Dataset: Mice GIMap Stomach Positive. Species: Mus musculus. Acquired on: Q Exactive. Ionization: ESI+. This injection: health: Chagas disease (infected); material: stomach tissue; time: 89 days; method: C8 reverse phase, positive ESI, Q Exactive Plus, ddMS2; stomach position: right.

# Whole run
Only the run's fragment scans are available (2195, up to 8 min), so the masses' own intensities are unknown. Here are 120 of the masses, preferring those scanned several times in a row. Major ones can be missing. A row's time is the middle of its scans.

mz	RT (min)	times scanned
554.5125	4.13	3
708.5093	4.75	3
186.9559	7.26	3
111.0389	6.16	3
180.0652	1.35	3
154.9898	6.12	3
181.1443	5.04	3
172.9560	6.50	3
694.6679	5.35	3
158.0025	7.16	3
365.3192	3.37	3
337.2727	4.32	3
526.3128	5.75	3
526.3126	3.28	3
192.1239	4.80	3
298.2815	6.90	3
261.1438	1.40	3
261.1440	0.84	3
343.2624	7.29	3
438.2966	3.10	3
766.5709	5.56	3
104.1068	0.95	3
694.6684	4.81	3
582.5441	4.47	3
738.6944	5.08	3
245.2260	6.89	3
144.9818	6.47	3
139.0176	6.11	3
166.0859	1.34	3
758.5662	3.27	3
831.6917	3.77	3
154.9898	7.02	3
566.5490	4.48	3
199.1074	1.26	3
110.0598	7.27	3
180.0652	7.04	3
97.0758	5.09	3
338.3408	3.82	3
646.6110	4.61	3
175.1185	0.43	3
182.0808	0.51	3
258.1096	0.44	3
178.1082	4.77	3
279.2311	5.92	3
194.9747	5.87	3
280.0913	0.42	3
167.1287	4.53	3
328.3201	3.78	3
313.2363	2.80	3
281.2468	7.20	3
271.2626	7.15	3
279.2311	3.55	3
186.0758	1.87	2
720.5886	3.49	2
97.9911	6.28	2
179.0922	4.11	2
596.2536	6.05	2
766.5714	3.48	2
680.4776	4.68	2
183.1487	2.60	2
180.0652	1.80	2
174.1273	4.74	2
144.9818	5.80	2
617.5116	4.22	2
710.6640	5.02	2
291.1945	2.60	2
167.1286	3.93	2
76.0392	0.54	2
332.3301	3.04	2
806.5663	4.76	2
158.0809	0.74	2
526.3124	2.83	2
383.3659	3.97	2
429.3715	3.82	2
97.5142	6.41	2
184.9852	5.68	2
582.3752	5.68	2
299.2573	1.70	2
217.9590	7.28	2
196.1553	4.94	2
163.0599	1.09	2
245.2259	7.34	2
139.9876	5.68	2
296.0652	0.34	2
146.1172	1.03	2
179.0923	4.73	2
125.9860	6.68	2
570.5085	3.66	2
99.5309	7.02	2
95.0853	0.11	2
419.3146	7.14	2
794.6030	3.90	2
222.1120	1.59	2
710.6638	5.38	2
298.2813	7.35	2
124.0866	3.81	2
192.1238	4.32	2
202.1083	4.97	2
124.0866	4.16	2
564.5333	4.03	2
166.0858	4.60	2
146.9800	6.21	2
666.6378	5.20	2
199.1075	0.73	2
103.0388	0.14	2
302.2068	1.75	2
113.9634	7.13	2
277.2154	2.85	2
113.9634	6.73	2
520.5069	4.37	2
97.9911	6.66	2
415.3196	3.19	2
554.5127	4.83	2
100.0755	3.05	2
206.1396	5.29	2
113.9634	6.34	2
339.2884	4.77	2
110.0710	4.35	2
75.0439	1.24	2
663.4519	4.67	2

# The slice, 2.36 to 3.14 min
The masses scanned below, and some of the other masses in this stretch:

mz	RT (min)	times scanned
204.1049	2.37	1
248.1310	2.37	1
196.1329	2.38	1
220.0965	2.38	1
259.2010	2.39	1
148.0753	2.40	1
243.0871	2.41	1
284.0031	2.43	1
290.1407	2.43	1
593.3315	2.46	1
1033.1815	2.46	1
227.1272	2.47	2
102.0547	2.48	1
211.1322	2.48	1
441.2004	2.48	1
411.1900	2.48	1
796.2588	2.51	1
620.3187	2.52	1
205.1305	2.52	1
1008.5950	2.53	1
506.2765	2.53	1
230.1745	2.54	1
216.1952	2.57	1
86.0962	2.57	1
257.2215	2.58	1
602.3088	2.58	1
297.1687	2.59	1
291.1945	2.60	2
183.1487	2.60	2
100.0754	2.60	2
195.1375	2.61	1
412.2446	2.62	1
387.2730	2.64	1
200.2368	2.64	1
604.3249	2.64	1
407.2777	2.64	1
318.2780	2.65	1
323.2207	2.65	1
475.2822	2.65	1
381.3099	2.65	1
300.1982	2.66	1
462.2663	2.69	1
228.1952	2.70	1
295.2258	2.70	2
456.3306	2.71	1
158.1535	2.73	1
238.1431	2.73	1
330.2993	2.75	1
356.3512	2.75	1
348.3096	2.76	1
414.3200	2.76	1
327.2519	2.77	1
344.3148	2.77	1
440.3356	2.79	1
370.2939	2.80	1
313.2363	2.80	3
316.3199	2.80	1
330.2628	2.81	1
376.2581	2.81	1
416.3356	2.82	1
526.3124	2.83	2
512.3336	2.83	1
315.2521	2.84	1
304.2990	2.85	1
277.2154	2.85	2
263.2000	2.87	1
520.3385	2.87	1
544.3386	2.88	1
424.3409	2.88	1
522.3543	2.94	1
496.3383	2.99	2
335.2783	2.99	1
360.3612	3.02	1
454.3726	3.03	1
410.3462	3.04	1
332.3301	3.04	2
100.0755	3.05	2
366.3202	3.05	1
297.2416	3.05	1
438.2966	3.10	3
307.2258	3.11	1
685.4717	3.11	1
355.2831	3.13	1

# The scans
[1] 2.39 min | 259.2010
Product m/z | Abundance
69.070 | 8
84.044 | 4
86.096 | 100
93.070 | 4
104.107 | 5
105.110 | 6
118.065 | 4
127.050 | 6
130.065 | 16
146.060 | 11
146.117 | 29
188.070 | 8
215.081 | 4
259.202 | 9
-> C13H27N2O3+; most likely C13H26N2O3 as [M+H]+. No structure assigned.
Assigned peaks: 259.202 C13H27N2O3+ (precursor); 146.117 C7H16NO2+ (C6H11NO lost); 130.065 C9H8N+; 127.050 C5H7N2O2+; 104.107 C5H14NO+ (C8H13NO2 lost); 86.096 C5H12N+ (C8H15NO3 lost); 69.070 C5H9+ (C8H18N2O3 lost)

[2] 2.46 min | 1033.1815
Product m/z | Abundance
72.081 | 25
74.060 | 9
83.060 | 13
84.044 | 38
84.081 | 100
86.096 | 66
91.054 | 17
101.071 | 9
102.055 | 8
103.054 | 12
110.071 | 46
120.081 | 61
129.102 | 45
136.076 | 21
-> By mass alone: 136.076 C8H10NO+, 129.102 C6H13N2O+, 120.081 C8H10N+, 110.071 C5H8N3+, 103.054 C8H7+, 102.055 C4H8NO2+, 101.071 C4H9N2O+, 91.054 C7H7+, 86.096 C5H12N+, 84.081 C5H10N+, 84.044 C4H6NO+, 83.060 C4H7N2+, 74.060 C3H8NO+, 72.081 C4H10N+.

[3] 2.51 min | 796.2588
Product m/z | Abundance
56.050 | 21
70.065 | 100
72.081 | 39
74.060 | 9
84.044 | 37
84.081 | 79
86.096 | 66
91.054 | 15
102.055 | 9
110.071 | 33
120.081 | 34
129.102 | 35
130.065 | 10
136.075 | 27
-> By mass alone: 136.075 C8H10NO+, 130.065 C9H8N+, 129.102 C6H13N2O+, 120.081 C8H10N+, 110.071 C5H8N3+, 102.055 C4H8NO2+, 91.054 C7H7+, 86.096 C5H12N+, 84.081 C5H10N+, 84.044 C4H6NO+, 74.060 C3H8NO+, 72.081 C4H10N+, 70.065 C4H8N+, 56.050 C3H6N+.

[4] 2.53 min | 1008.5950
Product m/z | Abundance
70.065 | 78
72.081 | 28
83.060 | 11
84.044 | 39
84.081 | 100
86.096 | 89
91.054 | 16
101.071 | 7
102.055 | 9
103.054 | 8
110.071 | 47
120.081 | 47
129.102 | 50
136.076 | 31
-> By mass alone: 136.076 C8H10NO+, 129.102 C6H13N2O+, 120.081 C8H10N+, 110.071 C5H8N3+, 103.054 C8H7+, 102.055 C4H8NO2+, 101.071 C4H9N2O+, 91.054 C7H7+, 86.096 C5H12N+, 84.081 C5H10N+, 84.044 C4H6NO+, 83.060 C4H7N2+, 72.081 C4H10N+, 70.065 C4H8N+.

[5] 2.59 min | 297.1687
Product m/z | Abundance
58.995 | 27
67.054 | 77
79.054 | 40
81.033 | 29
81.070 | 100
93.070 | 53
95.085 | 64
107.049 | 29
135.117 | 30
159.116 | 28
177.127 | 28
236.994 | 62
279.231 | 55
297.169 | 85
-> Ion formula probably C16H25O5+.
Assigned peaks: 297.169 C16H25O5+ (precursor); 177.127 C12H17O+ (C4H8O4 lost); 159.116 C12H15+ (C4H10O5 lost); 135.117 C10H15+ (C6H10O5 lost); 107.049 C7H7O+ (C9H18O4 lost); 95.085 C7H11+; 93.070 C7H9+; 81.070 C6H9+; 81.033 C5H5O+; 79.054 C6H7+; 67.054 C5H7+

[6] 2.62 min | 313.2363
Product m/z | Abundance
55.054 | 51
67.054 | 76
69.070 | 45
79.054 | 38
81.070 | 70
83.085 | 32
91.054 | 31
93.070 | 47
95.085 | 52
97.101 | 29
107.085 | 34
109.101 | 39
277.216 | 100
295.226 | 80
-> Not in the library, but it fragments like FA 18:2;O offset by +15.9949 = +O. Formula C18H32O4, [M+H]+. Probably an extra oxygen (hydroxylated or oxidized form); the site is not known. The formula is firmer than the structure.
Assigned peaks: 295.226 C18H31O3+ (H2O lost); 277.216 C18H29O2+ (2 H2O lost); 109.101 C8H13+; 107.085 C8H11+; 97.101 C7H13+; 95.085 C7H11+; 93.070 C7H9+; 91.054 C7H7+; 83.085 C6H11+; 81.070 C6H9+; 79.054 C6H7+; 69.070 C5H9+; 67.054 C5H7+; 55.054 C4H7+

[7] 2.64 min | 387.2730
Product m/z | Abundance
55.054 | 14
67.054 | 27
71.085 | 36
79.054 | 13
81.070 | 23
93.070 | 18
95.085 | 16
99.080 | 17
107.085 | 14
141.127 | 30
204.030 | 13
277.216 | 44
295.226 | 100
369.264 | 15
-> C21H39O6+; most likely C21H38O6 as [M+H]+. No structure assigned.
Assigned peaks: 369.264 C21H37O5+ (H2O lost); 295.226 C18H31O3+ (C3H8O3 lost); 277.216 C18H29O2+; 141.127 C9H17O+; 107.085 C8H11+; 99.080 C6H11O+; 95.085 C7H11+; 93.070 C7H9+; 81.070 C6H9+; 79.054 C6H7+; 71.085 C5H11+; 67.054 C5H7+; 55.054 C4H7+

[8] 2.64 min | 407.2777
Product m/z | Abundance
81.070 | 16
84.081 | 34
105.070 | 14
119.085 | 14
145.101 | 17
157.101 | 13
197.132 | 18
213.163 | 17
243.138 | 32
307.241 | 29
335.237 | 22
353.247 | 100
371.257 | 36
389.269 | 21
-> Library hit: 3-alpha-7-beta-12-keto; C24H38O5; [M+H]+; CC(CCC(=O)O)C1CCC2C3C(O)CC4CC(O)CCC4(C)C3CC(=O)C12C. Compound class: Lipids and lipid-like molecules / Steroids and steroid derivatives.
Assigned peaks: 389.269 C24H37O4+ (H2O lost); 371.257 C24H35O3+ (2 H2O lost); 353.247 C24H33O2+ (3 H2O lost); 335.237 C24H31O+; 307.241 C23H31+; 213.163 C16H21+ (C8H18O5 lost); 197.132 C15H17+; 157.101 C12H13+; 145.101 C11H13+; 119.085 C9H11+; 105.070 C8H9+; 81.070 C6H9+

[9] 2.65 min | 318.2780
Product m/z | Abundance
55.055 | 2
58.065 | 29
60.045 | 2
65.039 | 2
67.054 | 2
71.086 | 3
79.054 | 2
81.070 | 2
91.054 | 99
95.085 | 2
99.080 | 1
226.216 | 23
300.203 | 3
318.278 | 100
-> Composition C21H36NO+; not identified further. Class: Benzene and substituted derivatives.
Assigned peaks: 318.278 C21H36NO+ (precursor); 226.216 C14H28NO+ (C7H8 lost); 91.054 C7H7+; 58.065 C3H8N+

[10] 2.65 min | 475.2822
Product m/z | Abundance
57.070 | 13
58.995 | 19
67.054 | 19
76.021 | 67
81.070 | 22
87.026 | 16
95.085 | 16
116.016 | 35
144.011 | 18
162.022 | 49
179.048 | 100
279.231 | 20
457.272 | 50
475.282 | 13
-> Ion formula probably C23H43N2O6S+. Class: Carboxylic acids and derivatives.
Assigned peaks: 475.282 C23H43N2O6S+ (precursor); 457.272 C23H41N2O5S+ (H2O lost); 279.231 C18H31O2+ (C5H12N2O4S lost); 162.022 C5H8NO3S+; 144.011 C5H6NO2S+; 116.016 C4H6NOS+; 95.085 C7H11+; 87.026 C4H7S+; 81.070 C6H9+; 76.021 C2H6NS+; 67.054 C5H7+; 58.995 C2H3S+; 57.070 C4H9+

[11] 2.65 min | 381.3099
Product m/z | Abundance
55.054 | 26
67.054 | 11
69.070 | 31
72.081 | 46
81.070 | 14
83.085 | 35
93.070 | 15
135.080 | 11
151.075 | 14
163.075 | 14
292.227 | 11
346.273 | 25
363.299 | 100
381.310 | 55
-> Ion formula probably C22H41N2O3+.
Assigned peaks: 381.310 C22H41N2O3+ (precursor); 363.299 C22H39N2O2+ (H2O lost); 346.273 C22H36NO2+ (H2O + NH3 lost); 292.227 C18H30NO2+ (C4H11NO lost); 163.075 C10H11O2+; 151.075 C9H11O2+; 135.080 C9H11O+; 93.070 C7H9+; 83.085 C6H11+; 81.070 C6H9+; 72.081 C4H10N+; 69.070 C5H9+; 67.054 C5H7+; 55.054 C4H7+

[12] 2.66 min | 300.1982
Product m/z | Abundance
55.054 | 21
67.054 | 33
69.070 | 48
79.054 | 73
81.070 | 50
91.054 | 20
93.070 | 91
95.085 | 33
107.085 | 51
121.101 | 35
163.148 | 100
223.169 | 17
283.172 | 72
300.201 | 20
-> Composition C16H30NO2S+; not identified further.
Assigned peaks: 300.201 C16H30NO2S+ (precursor); 283.172 C16H27O2S+ (NH3 lost); 223.169 C14H23O2+ (C2H7NS lost); 163.148 C12H19+ (C4H11NO2S lost); 121.101 C9H13+ (C7H17NO2S lost); 107.085 C8H11+ (C8H19NO2S lost); 95.085 C7H11+; 93.070 C7H9+; 91.054 C7H7+; 81.070 C6H9+; 79.054 C6H7+; 69.070 C5H9+; 67.054 C5H7+; 55.054 C4H7+

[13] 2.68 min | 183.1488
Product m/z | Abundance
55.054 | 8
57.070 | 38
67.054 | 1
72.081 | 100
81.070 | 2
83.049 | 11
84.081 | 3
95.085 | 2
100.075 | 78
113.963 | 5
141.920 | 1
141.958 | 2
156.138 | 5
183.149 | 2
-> Composition C10H19N2O+; not identified further.
Assigned peaks: 183.149 C10H19N2O+ (precursor); 156.138 C9H18NO+ (HCN lost); 100.075 C5H10NO+ (C5H9N lost); 83.049 C5H7O+ (C5H12N2 lost); 72.081 C4H10N+ (C6H9NO lost); 57.070 C4H9+ (C6H10N2O lost); 55.054 C4H7+ (C6H12N2O lost)

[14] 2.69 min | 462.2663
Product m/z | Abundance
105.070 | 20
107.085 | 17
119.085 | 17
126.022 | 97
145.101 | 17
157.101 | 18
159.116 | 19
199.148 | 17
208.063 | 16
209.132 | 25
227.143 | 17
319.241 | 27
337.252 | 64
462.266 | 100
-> Level 3: related to the [M+H-2H2O]+ ion of Taurocholic acid, CC(CCC(=O)NCCS(=O)(=O)O)C1CCC2C3C(O)CC4CC(O)CCC4(C)C3CC(O)C12C, with -H2O (-18.0106 Da). That gives C26H40NO4S+. The link is tentative.
Assigned peaks: 462.266 C26H40NO4S+ (precursor); 337.252 C24H33O+ (C2H7NO3S lost); 319.241 C24H31+; 209.132 C16H17+; 208.063 C7H14NO4S+; 199.148 C15H19+; 159.116 C12H15+; 157.101 C12H13+; 145.101 C11H13+; 126.022 C2H8NO3S+; 119.085 C9H11+; 107.085 C8H11+; 105.070 C8H9+

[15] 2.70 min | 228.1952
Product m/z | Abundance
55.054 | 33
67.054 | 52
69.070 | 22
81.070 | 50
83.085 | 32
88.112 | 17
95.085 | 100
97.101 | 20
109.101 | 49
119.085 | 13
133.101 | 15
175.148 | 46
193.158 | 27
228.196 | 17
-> Composition C13H26NO2+; not identified further. Class: Fatty Acyls.
Assigned peaks: 228.196 C13H26NO2+ (precursor); 193.158 C13H21O+ (H2O + NH3 lost); 175.148 C13H19+ (2 H2O + NH3 lost); 133.101 C10H13+; 119.085 C9H11+; 109.101 C8H13+ (C5H13NO2 lost); 97.101 C7H13+ (C6H13NO2 lost); 95.085 C7H11+ (C6H15NO2 lost); 88.112 C5H14N+ (C8H12O2 lost); 83.085 C6H11+ (C7H15NO2 lost); 81.070 C6H9+ (C7H17NO2 lost); 69.070 C5H9+ (C8H17NO2 lost); 67.054 C5H7+ (C8H19NO2 lost); 55.054 C4H7+ (C9H19NO2 lost)

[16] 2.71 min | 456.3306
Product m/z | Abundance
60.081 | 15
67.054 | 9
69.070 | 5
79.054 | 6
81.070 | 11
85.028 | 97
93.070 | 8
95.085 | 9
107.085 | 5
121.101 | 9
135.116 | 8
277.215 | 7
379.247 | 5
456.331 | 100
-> Level 3: CAR 18:2;O2 | C25H45NO6 | [M+H]+.
Assigned peaks: 456.331 C25H46NO6+ (precursor); 379.247 C22H35O5+; 277.215 C18H29O2+ (C7H17NO4 lost); 135.116 C10H15+; 121.101 C9H13+; 107.085 C8H11+; 95.085 C7H11+; 93.070 C7H9+; 85.028 C4H5O2+; 81.070 C6H9+; 79.054 C6H7+; 69.070 C5H9+; 67.054 C5H7+; 60.081 C3H10N+

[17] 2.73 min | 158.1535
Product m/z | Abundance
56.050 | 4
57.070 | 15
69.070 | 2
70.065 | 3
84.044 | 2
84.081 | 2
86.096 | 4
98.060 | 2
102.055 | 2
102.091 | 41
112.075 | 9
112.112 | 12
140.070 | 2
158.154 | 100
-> C9H20NO+; most likely C9H19NO as [M+H]+. No structure assigned.
Structure candidates for C9H19NO [M+H]+, most likely first: N,N-dibutylformamide, CCCCN(C=O)CCCC: 0.06; N-(2-methylpropyl)pentanamide, CCCCC(=O)NCC(C)C: 0.04; other: 0.90
Assigned peaks: 158.154 C9H20NO+ (precursor); 112.112 C7H14N+ (C2H6O lost); 102.091 C5H12NO+ (C4H8 lost); 86.096 C5H12N+ (C4H8O lost); 84.081 C5H10N+ (C4H10O lost); 70.065 C4H8N+ (C5H12O lost); 69.070 C5H9+ (C4H11NO lost); 57.070 C4H9+ (C5H11NO lost); 56.050 C3H6N+ (C6H14O lost)

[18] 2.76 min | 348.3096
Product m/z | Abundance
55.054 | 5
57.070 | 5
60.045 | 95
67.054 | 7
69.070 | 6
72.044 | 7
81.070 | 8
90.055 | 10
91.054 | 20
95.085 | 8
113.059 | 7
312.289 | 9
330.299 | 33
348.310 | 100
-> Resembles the [M+H]+ spectrum of Cer 20:0;O3 (m/z 360.3108); the precursor differs by -C. So [M+H]+ of C19H41NO4. The scaffold is a hypothesis.
Assigned peaks: 348.310 C19H42NO4+ (precursor); 330.299 C19H40NO3+ (H2O lost); 312.289 C19H38NO2+ (2 H2O lost); 95.085 C7H11+; 91.054 C7H7+; 90.055 C3H8NO2+; 81.070 C6H9+; 72.044 C3H6NO+; 69.070 C5H9+; 67.054 C5H7+; 60.045 C2H6NO+; 57.070 C4H9+; 55.054 C4H7+

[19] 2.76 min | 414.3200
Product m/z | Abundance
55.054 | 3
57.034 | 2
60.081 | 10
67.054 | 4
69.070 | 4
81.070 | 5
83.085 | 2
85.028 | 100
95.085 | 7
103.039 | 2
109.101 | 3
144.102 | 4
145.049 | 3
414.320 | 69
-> acylcarnitine; CAR 16:1;O; C23H43NO5; [M+H]+.
Assigned peaks: 414.320 C23H44NO5+ (precursor); 95.085 C7H11+; 85.028 C4H5O2+; 81.070 C6H9+; 69.070 C5H9+; 67.054 C5H7+; 60.081 C3H10N+

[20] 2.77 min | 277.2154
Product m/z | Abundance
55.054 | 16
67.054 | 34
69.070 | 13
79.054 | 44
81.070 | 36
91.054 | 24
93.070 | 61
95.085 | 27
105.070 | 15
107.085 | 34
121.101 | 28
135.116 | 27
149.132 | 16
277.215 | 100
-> Comes out with scan 6, and the two masses fit one molecule, C18H32O4, as [M+H]+ there and [M+H-2H2O]+ here. So this ion is probably C18H29O2+.
Assigned peaks: 277.215 C18H29O2+ (precursor); 149.132 C11H17+ (C7H12O2 lost); 135.116 C10H15+ (C8H14O2 lost); 121.101 C9H13+ (C9H16O2 lost); 107.085 C8H11+ (C10H18O2 lost); 105.070 C8H9+ (C10H20O2 lost); 95.085 C7H11+ (C11H18O2 lost); 93.070 C7H9+ (C11H20O2 lost); 91.054 C7H7+ (C11H22O2 lost); 81.070 C6H9+ (C12H20O2 lost); 79.054 C6H7+ (C12H22O2 lost); 69.070 C5H9+; 67.054 C5H7+; 55.054 C4H7+

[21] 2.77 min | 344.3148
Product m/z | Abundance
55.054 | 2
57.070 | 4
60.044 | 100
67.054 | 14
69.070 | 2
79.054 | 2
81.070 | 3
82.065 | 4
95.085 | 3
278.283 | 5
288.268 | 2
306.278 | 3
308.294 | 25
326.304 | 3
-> Composition C20H42NO3+; not identified further.
Assigned peaks: 308.294 C20H38NO+ (2 H2O lost); 278.283 C19H36N+; 67.054 C5H7+; 60.044 C2H6NO+

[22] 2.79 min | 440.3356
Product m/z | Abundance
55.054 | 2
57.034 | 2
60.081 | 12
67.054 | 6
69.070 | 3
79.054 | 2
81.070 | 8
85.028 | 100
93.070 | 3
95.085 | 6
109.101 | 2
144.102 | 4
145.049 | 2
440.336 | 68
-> Lipid: CAR 18:2;O (C25H45NO5, [M+H]+).
Assigned peaks: 440.336 C25H46NO5+ (precursor); 95.085 C7H11+; 85.028 C4H5O2+; 81.070 C6H9+; 67.054 C5H7+; 60.081 C3H10N+

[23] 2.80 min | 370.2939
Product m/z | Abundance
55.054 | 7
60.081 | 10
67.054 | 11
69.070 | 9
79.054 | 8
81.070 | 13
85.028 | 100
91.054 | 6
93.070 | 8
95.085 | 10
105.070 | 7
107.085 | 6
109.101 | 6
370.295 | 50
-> Lipid: CAR 14:1 (C21H39NO4, [M+H]+).
Assigned peaks: 370.295 C21H40NO4+ (precursor); 109.101 C8H13+; 107.085 C8H11+; 105.070 C8H9+; 95.085 C7H11+; 93.070 C7H9+; 91.054 C7H7+; 85.028 C4H5O2+; 81.070 C6H9+; 79.054 C6H7+; 69.070 C5H9+; 67.054 C5H7+; 60.081 C3H10N+; 55.054 C4H7+

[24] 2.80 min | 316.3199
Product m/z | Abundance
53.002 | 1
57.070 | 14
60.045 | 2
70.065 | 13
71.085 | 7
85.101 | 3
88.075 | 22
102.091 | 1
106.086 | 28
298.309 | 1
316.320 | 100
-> Composition C19H42NO2+; not identified further.
Assigned peaks: 316.320 C19H42NO2+ (precursor); 298.309 C19H40NO+ (H2O lost); 85.101 C6H13+; 71.085 C5H11+; 57.070 C4H9+

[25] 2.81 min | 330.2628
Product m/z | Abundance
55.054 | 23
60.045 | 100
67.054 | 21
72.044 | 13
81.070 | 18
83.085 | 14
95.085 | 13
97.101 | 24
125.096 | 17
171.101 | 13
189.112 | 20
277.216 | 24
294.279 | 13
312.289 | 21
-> Elutes with scan 6, and the two masses fit one molecule, C18H32O4, as [M+H]+ there and [M+NH4]+ here. So this ion is probably C18H36NO4+.
Assigned peaks: 277.216 C18H29O2+ (2 H2O + NH3 lost); 189.112 C9H17O4+ (C9H19N lost); 171.101 C9H15O3+ (C9H21NO lost); 125.096 C8H13O+; 97.101 C7H13+; 95.085 C7H11+; 83.085 C6H11+; 81.070 C6H9+; 67.054 C5H7+; 55.054 C4H7+

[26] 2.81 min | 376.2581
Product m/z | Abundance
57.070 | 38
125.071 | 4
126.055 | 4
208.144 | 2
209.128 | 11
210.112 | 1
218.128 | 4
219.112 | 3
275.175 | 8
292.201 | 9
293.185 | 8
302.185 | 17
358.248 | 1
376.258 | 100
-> Composition C21H34N3O3+; not identified further.
Assigned peaks: 376.258 C21H34N3O3+ (precursor); 302.185 C17H24N3O2+ (C4H10O lost); 293.185 C16H25N2O3+ (C5H9N lost); 292.201 C16H26N3O2+ (C5H8O lost); 275.175 C16H23N2O2+ (C5H11NO lost); 219.112 C12H15N2O2+ (C9H19NO lost); 218.128 C12H16N3O+ (C9H18O2 lost); 209.128 C11H17N2O2+ (C10H17NO lost); 208.144 C11H18N3O+ (C10H16O2 lost); 126.055 C6H8NO2+; 125.071 C6H9N2O+; 57.070 C4H9+

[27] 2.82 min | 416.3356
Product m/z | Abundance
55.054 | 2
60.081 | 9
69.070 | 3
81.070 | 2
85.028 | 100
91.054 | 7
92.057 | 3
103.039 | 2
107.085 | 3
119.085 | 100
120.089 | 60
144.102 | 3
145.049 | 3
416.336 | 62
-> acylcarnitine; CAR 16:0;O; C23H45NO5; [M+H]+. Only the carbons, unsaturation and extra oxygens of the chain are known.
Assigned peaks: 416.336 C23H46NO5+ (precursor); 119.085 C9H11+; 91.054 C7H7+; 85.028 C4H5O2+; 60.081 C3H10N+

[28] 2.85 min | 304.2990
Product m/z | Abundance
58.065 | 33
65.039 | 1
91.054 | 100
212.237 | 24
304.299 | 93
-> [M]+ of C21H38N: Benzododecinium, CCCCCCCCCCCC[N+](C)(C)Cc1ccccc1, or an isomer much like it. Class: Benzene and substituted derivatives.
Assigned peaks: 304.299 C21H38N+ (precursor); 212.237 C14H30N+ (C7H8 lost); 91.054 C7H7+; 58.065 C3H8N+

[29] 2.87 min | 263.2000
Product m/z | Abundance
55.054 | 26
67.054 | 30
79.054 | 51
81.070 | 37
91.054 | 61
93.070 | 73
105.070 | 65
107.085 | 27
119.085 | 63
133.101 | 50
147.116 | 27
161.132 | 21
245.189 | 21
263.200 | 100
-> Composition C17H27O2+; not identified further.
Assigned peaks: 263.200 C17H27O2+ (precursor); 245.189 C17H25O+ (H2O lost); 161.132 C12H17+ (C5H10O2 lost); 147.116 C11H15+ (C6H12O2 lost); 133.101 C10H13+ (C7H14O2 lost); 119.085 C9H11+ (C8H16O2 lost); 107.085 C8H11+ (C9H16O2 lost); 105.070 C8H9+ (C9H18O2 lost); 93.070 C7H9+ (C10H18O2 lost); 91.054 C7H7+ (C10H20O2 lost); 81.070 C6H9+ (C11H18O2 lost); 79.054 C6H7+ (C11H20O2 lost); 67.054 C5H7+ (C12H20O2 lost); 55.054 C4H7+

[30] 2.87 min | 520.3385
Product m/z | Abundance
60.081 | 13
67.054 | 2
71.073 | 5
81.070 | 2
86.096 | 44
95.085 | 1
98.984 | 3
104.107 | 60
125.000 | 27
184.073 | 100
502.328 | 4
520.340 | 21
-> lysophosphatidylcholine; LPC 18:2; C26H50NO7P; [M+H]+.
Assigned peaks: 520.340 C26H51NO7P+ (precursor); 502.328 C26H49NO6P+ (H2O lost); 184.073 C5H15NO4P+; 125.000 C2H6O4P+; 104.107 C5H14NO+; 86.096 C5H12N+; 60.081 C3H10N+

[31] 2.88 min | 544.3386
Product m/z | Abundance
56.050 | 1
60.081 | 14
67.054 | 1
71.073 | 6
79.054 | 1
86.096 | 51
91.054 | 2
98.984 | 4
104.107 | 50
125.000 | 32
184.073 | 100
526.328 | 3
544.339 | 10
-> Fragments are those of a lysophosphatidylcholine. Mass fits LPC 20:4, C28H50NO7P, as [M+H]+. Double-bond position and branching are not determined.
Assigned peaks: 544.339 C28H51NO7P+ (precursor); 184.073 C5H15NO4P+; 125.000 C2H6O4P+; 104.107 C5H14NO+; 98.984 H4O4P+; 86.096 C5H12N+; 60.081 C3H10N+

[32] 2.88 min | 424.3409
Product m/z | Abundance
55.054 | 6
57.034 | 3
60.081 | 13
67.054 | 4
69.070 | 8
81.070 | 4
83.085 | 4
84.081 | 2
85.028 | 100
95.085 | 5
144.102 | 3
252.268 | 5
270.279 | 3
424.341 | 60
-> Composition C25H46NO4+; not identified further. Class: Fatty Acyls.
Assigned peaks: 424.341 C25H46NO4+ (precursor); 252.268 C17H34N+ (C8H12O4 lost); 95.085 C7H11+; 85.028 C4H5O2+; 81.070 C6H9+; 69.070 C5H9+; 60.081 C3H10N+; 55.054 C4H7+

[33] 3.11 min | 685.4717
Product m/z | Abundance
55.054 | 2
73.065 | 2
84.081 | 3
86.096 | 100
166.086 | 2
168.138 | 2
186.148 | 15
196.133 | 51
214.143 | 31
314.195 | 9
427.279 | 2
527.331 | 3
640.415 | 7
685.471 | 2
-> Tentatively Enniatin I, CCC(C)C1OC(=O)C(C(C)C)N(C)C(=O)C(C(C)C)OC(=O)C(C(C)C)N(C)C(=O)C(C(C)CC)OC(=O)C(C(C)C)N(C)C1=O or a related isomer (C35H61N3O9, [M+NH4]+). Class: Peptidomimetics.
Assigned peaks: 685.471 C35H65N4O9+ (precursor); 640.415 C33H58N3O9+ (C2H7N lost); 314.195 C16H28NO5+; 214.143 C11H20NO3+; 196.133 C11H18NO2+; 186.148 C10H20NO2+; 86.096 C5H12N+

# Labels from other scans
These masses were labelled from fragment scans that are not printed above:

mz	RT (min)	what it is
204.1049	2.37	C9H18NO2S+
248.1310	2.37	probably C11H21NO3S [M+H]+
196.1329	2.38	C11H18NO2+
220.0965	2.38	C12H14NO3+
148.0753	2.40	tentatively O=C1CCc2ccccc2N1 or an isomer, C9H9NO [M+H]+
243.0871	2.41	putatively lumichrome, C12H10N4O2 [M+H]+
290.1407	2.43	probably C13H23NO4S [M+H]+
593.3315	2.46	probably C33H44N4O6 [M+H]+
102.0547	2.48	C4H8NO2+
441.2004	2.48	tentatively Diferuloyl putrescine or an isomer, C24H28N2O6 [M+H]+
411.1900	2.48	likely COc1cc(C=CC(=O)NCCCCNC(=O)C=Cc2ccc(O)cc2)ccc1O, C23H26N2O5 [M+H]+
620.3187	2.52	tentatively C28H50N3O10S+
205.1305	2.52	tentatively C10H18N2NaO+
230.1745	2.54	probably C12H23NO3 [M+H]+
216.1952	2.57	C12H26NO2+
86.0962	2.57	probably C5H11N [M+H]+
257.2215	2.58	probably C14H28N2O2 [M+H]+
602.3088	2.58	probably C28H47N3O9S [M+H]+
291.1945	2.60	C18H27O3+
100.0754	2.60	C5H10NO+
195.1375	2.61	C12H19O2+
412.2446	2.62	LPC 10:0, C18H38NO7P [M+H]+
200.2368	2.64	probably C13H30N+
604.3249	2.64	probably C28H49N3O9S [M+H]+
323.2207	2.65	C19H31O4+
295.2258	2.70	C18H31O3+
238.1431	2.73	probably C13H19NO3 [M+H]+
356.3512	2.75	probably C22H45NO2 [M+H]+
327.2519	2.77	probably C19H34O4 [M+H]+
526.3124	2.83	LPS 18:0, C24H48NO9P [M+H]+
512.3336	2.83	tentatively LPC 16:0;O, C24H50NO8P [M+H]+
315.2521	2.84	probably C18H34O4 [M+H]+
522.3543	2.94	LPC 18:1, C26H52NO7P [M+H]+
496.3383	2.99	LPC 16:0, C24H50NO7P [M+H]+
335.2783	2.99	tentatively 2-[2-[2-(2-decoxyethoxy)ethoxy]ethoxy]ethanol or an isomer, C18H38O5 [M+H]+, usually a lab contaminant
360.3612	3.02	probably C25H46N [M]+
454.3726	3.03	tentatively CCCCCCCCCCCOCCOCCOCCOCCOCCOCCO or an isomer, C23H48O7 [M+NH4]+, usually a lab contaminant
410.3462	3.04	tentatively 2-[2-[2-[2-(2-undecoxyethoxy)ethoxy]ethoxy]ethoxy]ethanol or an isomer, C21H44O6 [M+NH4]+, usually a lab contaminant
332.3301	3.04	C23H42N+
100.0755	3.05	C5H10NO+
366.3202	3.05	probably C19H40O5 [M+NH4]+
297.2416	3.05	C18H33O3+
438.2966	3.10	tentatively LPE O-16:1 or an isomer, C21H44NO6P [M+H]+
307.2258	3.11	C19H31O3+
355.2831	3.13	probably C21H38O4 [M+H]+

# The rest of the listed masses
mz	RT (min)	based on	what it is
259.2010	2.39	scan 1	probably C13H26N2O3 [M+H]+
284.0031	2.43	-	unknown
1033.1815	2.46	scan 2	unknown
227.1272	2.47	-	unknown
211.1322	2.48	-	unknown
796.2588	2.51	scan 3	unknown
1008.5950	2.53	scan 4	unknown
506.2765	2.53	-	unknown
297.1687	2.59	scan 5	tentatively C16H25O5+
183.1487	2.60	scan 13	C10H19N2O+
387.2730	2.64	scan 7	probably C21H38O6 [M+H]+
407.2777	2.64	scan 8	putatively 3-alpha-7-beta-12-keto, C24H38O5 [M+H]+
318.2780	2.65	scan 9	C21H36NO+
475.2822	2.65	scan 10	tentatively C23H43N2O6S+
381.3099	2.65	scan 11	tentatively C22H41N2O3+
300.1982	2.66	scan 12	C16H30NO2S+
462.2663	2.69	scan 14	C26H40NO4S+
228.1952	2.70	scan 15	C13H26NO2+
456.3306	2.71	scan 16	CAR 18:2;O2, C25H45NO6 [M+H]+
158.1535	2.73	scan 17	probably C9H19NO [M+H]+
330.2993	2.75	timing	probably [M+H-H2O]+ of the molecule that gives 348.3096 (C19H41NO4)
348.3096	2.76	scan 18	probably C19H41NO4 [M+H]+
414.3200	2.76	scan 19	CAR 16:1;O, C23H43NO5 [M+H]+
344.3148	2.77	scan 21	C20H42NO3+
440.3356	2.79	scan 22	CAR 18:2;O, C25H45NO5 [M+H]+
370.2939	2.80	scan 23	CAR 14:1, C21H39NO4 [M+H]+
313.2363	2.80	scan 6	probably C18H32O4 [M+H]+
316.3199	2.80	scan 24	C19H42NO2+
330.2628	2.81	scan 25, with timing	probably [M+NH4]+ of the molecule that gives 313.2363 (C18H32O4)
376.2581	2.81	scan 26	C21H34N3O3+
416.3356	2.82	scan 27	CAR 16:0;O, C23H45NO5 [M+H]+
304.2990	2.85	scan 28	Benzododecinium or an isomer, C21H38N [M]+, usually a lab contaminant
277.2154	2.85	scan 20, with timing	probably [M+H-2H2O]+ of the molecule that gives 313.2363 (C18H32O4)
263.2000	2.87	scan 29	C17H27O2+
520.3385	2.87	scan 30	LPC 18:2, C26H50NO7P [M+H]+
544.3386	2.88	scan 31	LPC 20:4, C28H50NO7P [M+H]+
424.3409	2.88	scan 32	C25H46NO4+
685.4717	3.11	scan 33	tentatively Enniatin I or an isomer, C35H61N3O9 [M+NH4]+

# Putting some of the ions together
- At 2.76 min, 2 masses probably come from one molecule, C19H41NO4: 348.3096 [M+H]+ and 330.2993 [M+H-H2O]+.
- At 2.80 min, 3 masses probably come from one molecule, C18H32O4: 313.2363 [M+H]+, 330.2628 [M+NH4]+ and 277.2154 [M+H-2H2O]+.